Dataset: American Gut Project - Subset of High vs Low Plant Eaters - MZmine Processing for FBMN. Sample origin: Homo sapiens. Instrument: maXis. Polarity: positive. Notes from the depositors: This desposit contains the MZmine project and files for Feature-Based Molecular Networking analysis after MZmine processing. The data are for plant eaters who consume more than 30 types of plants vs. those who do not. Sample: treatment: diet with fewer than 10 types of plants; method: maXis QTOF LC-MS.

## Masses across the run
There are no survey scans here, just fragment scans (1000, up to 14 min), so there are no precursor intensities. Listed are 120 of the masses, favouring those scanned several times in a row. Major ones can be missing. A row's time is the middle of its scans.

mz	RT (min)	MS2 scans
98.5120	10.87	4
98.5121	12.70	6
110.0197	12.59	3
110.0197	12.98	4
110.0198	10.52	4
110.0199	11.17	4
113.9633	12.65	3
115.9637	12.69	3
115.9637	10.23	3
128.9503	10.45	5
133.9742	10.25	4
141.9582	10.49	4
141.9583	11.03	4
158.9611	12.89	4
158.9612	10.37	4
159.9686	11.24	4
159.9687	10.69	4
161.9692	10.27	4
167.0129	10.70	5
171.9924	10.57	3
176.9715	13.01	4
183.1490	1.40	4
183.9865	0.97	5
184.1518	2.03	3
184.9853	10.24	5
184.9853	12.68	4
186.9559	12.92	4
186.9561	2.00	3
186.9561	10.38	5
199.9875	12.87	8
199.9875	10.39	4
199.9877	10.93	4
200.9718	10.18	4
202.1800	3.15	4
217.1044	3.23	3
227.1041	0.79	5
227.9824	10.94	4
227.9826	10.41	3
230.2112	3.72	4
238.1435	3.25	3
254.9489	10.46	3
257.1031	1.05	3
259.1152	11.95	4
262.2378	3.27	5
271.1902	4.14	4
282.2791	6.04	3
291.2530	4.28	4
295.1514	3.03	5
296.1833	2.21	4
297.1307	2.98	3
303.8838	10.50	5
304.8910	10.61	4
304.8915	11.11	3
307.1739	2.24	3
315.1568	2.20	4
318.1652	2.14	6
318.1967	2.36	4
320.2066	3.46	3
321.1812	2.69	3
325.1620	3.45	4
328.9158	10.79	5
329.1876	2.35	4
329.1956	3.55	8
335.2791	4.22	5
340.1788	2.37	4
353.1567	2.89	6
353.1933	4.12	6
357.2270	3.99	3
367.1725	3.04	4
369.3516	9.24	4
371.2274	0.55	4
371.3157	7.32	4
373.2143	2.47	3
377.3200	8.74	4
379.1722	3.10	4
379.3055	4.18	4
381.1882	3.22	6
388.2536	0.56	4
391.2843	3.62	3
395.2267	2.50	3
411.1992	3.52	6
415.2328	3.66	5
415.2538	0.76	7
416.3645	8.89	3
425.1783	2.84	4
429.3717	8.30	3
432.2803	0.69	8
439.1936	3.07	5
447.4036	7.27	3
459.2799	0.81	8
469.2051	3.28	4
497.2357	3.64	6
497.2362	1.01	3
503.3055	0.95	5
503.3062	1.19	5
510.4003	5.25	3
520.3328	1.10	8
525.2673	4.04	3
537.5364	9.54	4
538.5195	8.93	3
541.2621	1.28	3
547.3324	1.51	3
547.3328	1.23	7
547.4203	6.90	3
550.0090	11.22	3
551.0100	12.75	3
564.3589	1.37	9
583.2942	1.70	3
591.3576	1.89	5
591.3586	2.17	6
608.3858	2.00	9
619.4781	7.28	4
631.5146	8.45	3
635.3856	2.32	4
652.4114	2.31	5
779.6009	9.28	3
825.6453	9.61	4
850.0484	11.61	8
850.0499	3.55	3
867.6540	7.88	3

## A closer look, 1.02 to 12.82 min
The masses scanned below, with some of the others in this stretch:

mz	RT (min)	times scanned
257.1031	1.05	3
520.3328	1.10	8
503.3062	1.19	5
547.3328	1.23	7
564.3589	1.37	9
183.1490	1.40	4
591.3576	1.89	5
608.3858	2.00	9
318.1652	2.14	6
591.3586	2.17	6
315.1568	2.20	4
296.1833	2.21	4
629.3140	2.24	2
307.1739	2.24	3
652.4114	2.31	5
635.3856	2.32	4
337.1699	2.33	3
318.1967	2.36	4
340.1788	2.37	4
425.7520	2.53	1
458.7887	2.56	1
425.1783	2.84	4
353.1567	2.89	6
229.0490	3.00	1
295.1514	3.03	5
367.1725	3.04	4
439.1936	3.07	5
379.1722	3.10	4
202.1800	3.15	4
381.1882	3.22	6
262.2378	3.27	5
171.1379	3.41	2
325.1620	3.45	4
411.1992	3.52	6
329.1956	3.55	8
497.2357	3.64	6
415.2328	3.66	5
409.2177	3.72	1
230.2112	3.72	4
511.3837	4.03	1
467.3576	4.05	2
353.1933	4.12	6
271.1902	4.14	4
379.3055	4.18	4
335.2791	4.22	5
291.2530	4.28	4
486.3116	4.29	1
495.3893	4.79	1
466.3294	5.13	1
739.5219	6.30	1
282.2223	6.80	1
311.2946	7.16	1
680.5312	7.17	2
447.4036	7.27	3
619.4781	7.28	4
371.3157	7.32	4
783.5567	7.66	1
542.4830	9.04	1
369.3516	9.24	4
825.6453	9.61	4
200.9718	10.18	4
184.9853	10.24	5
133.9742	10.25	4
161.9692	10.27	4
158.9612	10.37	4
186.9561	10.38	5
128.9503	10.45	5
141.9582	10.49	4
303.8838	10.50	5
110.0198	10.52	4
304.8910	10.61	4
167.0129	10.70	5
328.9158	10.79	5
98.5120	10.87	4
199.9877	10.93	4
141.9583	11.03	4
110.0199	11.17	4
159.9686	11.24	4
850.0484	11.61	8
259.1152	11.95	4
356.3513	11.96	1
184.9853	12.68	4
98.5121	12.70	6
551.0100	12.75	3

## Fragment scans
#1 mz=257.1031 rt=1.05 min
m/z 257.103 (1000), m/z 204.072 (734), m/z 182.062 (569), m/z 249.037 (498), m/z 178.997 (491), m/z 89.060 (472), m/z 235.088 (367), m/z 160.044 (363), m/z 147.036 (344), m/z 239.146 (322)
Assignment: Small ions: 89.060 C4H9O2+. Commonly read as 89.060 (polyethylene glycol unit), though other structures fit. No formula scored well. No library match.

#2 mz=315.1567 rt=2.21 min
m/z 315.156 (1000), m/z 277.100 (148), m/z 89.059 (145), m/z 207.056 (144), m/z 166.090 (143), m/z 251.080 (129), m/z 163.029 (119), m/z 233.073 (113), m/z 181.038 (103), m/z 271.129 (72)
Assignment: Small ions: 89.059 C4H9O2+. Commonly read as 89.059 (polyethylene glycol unit), though other structures fit. No formula scored well. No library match.

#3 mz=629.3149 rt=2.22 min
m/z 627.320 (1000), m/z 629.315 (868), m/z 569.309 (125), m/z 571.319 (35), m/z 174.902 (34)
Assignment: Ion formula probably C26H54KO14+. This ion alone may not settle the call. Some main peaks are unassigned, so the spectrum may be mixed.

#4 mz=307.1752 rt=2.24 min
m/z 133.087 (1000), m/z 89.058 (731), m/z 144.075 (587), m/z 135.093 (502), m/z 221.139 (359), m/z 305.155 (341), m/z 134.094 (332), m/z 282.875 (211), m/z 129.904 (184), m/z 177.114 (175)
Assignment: Ion formula probably C14H27O7+. A better scan would help confirm this. Some main peaks are unassigned, so the spectrum may be mixed.

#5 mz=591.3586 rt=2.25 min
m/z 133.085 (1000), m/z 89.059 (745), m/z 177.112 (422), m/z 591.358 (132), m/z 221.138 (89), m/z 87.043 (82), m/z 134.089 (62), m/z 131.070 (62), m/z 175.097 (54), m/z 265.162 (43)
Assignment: Neutral formula C26H54O14 ([M+H]+); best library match HO-PEG13-OH, SMILES C(COCCOCCOCCOCCOCCOCCOCCOCCO)OCCOCCOCCOCCO. Regioisomers cannot be ruled out by MS2.

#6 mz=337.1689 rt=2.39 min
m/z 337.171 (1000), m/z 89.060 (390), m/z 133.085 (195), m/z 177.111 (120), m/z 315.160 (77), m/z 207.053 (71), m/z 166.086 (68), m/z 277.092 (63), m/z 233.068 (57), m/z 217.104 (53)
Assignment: Small ions: 89.060 C4H9O2+. Commonly read as 89.060 (polyethylene glycol unit), though other structures fit. No formula scored well. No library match.

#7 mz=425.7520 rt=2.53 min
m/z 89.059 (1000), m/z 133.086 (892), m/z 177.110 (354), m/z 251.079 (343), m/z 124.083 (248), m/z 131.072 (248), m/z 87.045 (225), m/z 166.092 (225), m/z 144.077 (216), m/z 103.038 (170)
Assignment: Small ions: 133.086 C6H13O3+, 103.038 C4H7O3+, 89.059 C4H9O2+, 87.045 C4H7O2+. Commonly read as 133.086 (polyethylene glycol unit), 89.059 (polyethylene glycol unit), though other structures fit. No formula scored well. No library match.

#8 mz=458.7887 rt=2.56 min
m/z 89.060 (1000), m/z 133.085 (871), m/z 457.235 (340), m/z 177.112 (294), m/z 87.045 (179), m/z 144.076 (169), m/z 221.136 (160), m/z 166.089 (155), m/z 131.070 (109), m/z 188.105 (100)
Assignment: Small ions: 144.076 C5H10N3O2+, 89.060 C4H9O2+. Commonly read as 89.060 (polyethylene glycol unit), though other structures fit. No formula scored well. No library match.

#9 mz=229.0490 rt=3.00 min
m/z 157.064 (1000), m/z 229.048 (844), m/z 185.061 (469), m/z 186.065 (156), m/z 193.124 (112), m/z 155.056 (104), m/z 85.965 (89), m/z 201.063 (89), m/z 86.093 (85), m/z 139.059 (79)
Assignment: [M+H]+ of C13H8O4; best candidate, uncertain: Urolithin, O=c1oc2cc(O)ccc2c2ccc(O)cc12. (p = 0.52).
Chance of each structure for C13H8O4 [M+H]+:
0.52 Urolithin, O=c1oc2cc(O)ccc2c2ccc(O)cc12
0.48 not listed

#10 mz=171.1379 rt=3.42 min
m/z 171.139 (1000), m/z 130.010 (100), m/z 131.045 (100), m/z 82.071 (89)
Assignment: C10H19O2+; most likely C10H18O2 as [M+H]+. No structure assigned.

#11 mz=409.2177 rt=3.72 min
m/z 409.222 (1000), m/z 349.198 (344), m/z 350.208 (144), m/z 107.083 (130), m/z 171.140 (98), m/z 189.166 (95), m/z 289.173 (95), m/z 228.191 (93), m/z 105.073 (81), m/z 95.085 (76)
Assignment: Mass differences fit C2H4O2 to 349.198. Small ions: 95.085 C7H11+. No formula scored well. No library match.

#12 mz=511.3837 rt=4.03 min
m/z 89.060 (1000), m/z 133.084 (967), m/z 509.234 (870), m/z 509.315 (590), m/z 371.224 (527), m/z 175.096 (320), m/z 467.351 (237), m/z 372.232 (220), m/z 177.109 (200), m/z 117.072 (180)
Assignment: Ion formula probably C26H55O9+. Some main peaks are unassigned, so the spectrum may be mixed.

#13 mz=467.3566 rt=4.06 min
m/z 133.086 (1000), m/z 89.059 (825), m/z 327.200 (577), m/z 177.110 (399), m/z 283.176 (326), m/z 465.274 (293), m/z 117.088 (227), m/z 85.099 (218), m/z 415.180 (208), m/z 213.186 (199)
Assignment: Ion formula probably C24H51O8+. (p = 0.59).
Chance of each structure for C24H50O8 [M+H]+:
0.21 CCCCCCCCCCOCCOCCOCCOCCOCCOCCOCCO
0.79 not listed

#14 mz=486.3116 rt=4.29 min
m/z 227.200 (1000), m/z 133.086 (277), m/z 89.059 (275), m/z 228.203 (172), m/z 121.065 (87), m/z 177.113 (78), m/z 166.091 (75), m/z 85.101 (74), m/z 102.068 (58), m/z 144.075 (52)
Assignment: Small ions: 89.059 C4H9O2+, 85.101 C6H13+. Commonly read as 89.059 (polyethylene glycol unit), though other structures fit. No formula scored well. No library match.

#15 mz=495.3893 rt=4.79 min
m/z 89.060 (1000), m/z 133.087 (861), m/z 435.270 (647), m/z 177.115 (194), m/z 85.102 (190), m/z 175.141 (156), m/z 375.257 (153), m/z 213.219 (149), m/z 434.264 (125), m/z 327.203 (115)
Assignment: C26H55O8+; most likely C26H54O8 as [M+H]+. No structure assigned.

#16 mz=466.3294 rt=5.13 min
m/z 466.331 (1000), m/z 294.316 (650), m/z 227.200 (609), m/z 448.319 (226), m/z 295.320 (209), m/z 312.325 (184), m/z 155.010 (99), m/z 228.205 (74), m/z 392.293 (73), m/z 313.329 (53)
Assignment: Mass differences fit H2O to 448.319. C23H49NO6P+; most likely C23H48NO6P as [M+H]+. No structure assigned. (p = 0.84) Likely class: Glycerophospholipids.

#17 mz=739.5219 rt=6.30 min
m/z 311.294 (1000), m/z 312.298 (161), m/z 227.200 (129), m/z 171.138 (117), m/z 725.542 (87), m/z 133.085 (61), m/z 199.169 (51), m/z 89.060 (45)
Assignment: [M+H]+ of C38H74O13; probably CCCCCCCCCCCCCCCCCC(=O)OCCOCCOCCOCCOCCOCCOCCOCCOCCOCC(=O)O or a near isomer. (p = 0.70) Likely class: Carboxylic acids and derivatives.

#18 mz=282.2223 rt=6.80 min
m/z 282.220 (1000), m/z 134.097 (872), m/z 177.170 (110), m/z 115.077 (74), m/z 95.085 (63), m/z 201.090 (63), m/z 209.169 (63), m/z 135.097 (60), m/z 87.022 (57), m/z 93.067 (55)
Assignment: Ion formula probably C20H28N+.

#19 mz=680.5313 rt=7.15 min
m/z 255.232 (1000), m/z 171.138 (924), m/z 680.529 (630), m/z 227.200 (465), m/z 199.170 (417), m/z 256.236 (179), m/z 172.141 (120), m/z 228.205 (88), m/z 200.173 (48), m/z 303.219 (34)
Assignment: C36H74NO10+; most likely C36H70O10 as [M+NH4]+. No structure assigned. (p = 0.98).
Chance of each structure for C36H70O10 [M+NH4]+:
0.20 CCCCCCCCCCCCCC(=O)OCCOCCOCCOCCOCCOCCOCCOC(=O)CCCCCCC (in silico)
0.80 not listed

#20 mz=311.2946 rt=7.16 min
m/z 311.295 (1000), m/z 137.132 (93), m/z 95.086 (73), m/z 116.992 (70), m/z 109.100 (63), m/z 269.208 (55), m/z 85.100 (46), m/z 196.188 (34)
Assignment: The ion is C20H39O2+. (p = 0.95).
Chance of each structure for C20H38O2 [M+H]+:
0.14 ethenyl octadecanoate, C=COC(=O)CCCCCCCCCCCCCCCCC
0.06 2-[(9Z,12Z)-octadeca-9,12-dienoxy]ethanol, CCCCCC=CCC=CCCCCCCCCOCCO
0.80 not listed

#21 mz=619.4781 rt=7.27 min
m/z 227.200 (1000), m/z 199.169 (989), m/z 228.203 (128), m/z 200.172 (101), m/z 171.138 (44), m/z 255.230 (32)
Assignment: The ion is C34H67O9+. This ion alone may not settle the call. (p = 0.93)

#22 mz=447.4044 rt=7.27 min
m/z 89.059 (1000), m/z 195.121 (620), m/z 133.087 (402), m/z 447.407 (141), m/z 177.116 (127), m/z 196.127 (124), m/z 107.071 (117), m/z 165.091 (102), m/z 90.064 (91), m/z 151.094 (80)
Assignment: C26H55O5+; most likely C26H54O5 as [M+H]+. No structure assigned. (p = 0.93).
Chance of each structure for C26H54O5 [M+H]+:
0.49 2-[2-[2-(2-octadecoxyethoxy)ethoxy]ethoxy]ethanol, CCCCCCCCCCCCCCCCCCOCCOCCOCCOCCO
0.51 not listed

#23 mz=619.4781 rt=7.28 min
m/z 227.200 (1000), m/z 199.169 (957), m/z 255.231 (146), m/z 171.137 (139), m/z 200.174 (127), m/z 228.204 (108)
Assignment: The ion is C34H67O9+. This ion alone may not settle the call. (p = 0.95)

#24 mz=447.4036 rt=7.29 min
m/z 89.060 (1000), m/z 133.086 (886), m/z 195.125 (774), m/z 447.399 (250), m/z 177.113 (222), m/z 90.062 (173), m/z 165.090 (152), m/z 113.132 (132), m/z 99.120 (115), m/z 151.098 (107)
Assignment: C26H55O5+; most likely C26H54O5 as [M+H]+. No structure assigned. (p = 0.92).
Chance of each structure for C26H54O5 [M+H]+:
0.49 2-[2-[2-(2-octadecoxyethoxy)ethoxy]ethoxy]ethanol, CCCCCCCCCCCCCCCCCCOCCOCCOCCOCCO
0.51 not listed

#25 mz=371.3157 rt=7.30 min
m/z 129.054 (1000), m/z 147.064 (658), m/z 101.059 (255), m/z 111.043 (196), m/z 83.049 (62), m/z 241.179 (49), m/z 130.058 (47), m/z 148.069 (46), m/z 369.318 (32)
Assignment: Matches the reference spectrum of Di(2-ethylhexyl) adipate. Formula C22H42O4, ion [M+H]+, structure C(C)C(CCCC)COC(=O)CCCCC(=O)OCC(CC)CCCC. Regioisomers cannot be ruled out by MS2.

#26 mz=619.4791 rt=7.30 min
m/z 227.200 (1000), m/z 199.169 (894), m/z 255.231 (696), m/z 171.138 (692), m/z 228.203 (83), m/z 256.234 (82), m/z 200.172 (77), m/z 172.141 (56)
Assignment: The ion is C34H67O9+. This ion alone may not settle the call. (p = 0.93)

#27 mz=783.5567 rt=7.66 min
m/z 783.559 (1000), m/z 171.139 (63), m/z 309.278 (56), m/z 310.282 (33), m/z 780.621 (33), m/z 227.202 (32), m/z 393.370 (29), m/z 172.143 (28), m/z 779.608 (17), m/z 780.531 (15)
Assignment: No formula scored well. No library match.

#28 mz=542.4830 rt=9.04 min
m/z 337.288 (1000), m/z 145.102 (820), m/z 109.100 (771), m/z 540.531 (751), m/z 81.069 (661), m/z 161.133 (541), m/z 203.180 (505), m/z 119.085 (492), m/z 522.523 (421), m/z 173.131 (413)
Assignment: Small ions: 161.133 C12H17+, 145.102 C11H13+, 119.085 C9H11+, 109.100 C8H13+, 81.069 C6H9+. No formula scored well. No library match.

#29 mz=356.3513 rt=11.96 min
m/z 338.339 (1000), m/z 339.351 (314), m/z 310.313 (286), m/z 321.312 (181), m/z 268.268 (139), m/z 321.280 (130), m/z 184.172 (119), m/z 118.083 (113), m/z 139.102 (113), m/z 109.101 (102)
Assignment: Mass differences fit H2O to 338.339. C22H46NO2+; most likely C22H45NO2 as [M+H]+. No structure assigned. (p = 0.85)

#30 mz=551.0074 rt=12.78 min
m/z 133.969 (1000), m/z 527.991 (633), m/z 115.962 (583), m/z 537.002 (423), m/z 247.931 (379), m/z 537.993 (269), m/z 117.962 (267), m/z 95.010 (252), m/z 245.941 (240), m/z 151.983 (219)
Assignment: Likely inorganic or metal-containing ion. (p = 0.65)

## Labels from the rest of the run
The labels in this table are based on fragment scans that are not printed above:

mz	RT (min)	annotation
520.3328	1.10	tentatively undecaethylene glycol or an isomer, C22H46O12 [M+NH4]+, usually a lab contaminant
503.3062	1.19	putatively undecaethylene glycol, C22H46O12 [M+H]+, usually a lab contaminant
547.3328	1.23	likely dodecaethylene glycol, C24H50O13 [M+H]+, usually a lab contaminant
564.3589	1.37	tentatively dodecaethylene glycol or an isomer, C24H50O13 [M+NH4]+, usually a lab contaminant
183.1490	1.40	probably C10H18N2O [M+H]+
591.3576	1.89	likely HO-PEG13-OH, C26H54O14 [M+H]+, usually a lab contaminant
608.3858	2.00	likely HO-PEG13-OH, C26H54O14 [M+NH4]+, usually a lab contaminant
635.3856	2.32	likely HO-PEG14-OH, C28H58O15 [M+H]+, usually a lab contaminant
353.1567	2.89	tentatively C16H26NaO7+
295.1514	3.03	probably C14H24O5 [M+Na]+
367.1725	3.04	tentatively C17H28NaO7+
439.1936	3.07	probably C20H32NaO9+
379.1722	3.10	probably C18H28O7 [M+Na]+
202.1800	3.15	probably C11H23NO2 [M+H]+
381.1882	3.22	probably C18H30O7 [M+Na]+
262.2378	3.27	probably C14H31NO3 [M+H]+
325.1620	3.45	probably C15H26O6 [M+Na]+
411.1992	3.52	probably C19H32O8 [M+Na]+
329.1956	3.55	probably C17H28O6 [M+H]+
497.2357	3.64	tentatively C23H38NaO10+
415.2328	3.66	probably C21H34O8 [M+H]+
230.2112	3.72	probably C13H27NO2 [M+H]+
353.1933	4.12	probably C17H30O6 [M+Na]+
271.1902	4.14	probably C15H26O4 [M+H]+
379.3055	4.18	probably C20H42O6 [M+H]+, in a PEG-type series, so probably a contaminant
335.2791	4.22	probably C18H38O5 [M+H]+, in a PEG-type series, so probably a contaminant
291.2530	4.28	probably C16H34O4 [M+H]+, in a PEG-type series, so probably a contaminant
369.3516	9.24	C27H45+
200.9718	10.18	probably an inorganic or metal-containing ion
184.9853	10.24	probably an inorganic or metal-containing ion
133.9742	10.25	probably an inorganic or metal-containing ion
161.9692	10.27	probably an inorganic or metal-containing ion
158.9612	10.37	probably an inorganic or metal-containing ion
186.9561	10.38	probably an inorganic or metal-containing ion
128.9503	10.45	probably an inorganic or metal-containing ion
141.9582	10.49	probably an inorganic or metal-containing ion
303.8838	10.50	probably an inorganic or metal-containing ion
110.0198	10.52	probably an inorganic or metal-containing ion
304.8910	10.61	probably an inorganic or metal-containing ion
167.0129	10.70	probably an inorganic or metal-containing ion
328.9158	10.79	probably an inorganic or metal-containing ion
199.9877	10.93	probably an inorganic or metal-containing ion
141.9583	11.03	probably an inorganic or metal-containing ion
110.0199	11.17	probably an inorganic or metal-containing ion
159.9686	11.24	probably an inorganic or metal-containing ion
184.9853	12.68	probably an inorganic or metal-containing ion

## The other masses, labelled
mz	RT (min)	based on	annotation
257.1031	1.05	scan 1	unassigned
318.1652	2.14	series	probably a PEG-type polymer or detergent, in a series 44.026 Da apart in neutral mass
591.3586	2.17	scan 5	putatively HO-PEG13-OH, C26H54O14 [M+H]+, usually a lab contaminant
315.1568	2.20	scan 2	unassigned
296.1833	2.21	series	probably a PEG-type polymer or detergent, in a series 44.026 Da apart in neutral mass
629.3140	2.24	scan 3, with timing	probably [M+K]+ of the molecule that gives 591.3586 (putatively HO-PEG13-OH), usually a lab contaminant
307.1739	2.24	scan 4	tentatively C14H27O7+ (the spectrum may be mixed), in a PEG-type series, so probably a contaminant
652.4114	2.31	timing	probably [M+NH4]+ of the molecule that gives 635.3856 (likely HO-PEG14-OH), usually a lab contaminant
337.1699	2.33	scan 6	unassigned
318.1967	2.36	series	probably a PEG-type polymer or detergent, in a series 44.026 Da apart in neutral mass
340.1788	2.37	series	probably a PEG-type polymer or detergent, in a series 44.026 Da apart in neutral mass
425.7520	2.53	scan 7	unassigned
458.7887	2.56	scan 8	unassigned
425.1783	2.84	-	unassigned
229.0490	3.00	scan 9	tentatively Urolithin, C13H8O4 [M+H]+
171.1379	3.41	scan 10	probably C10H18O2 [M+H]+
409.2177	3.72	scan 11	unassigned
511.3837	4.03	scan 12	tentatively C26H55O9+ (the spectrum may be mixed), in a PEG-type series, so probably a contaminant
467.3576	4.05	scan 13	tentatively C24H51O8+, in a PEG-type series, so probably a contaminant
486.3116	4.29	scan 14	unassigned
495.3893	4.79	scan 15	probably C26H54O8 [M+H]+
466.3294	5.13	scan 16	probably C23H48NO6P [M+H]+
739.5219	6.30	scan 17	likely CCCCCCCCCCCCCCCCCC(=O)OCCOCCOCCOCCOCCOCCOCCOCCOCCOCC(=O)O or an isomer, C38H74O13 [M+H]+, usually a lab contaminant
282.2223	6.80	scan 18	tentatively C20H28N+
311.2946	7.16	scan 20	C20H39O2+
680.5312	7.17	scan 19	probably C36H70O10 [M+NH4]+
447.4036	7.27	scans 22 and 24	probably C26H54O5 [M+H]+
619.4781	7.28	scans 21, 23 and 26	probably C34H67O9+
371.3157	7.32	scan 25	putatively Di(2-ethylhexyl) adipate, C22H42O4 [M+H]+, usually a lab contaminant
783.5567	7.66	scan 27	unassigned
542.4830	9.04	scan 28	unassigned
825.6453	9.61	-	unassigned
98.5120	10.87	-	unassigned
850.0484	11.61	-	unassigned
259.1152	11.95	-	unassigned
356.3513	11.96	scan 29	probably C22H45NO2 [M+H]+
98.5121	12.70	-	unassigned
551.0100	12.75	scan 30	probably an inorganic or metal-containing ion

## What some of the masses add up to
- At 2.17 min, 2 masses probably come from one molecule, putatively HO-PEG13-OH (C26H54O14), usually a lab contaminant: 591.3586 [M+H]+ and 629.3140 [M+K]+.
- At 2.32 min, 2 masses probably come from one molecule, likely HO-PEG14-OH (C28H58O15), usually a lab contaminant: 635.3856 [M+H]+ and 652.4114 [M+NH4]+.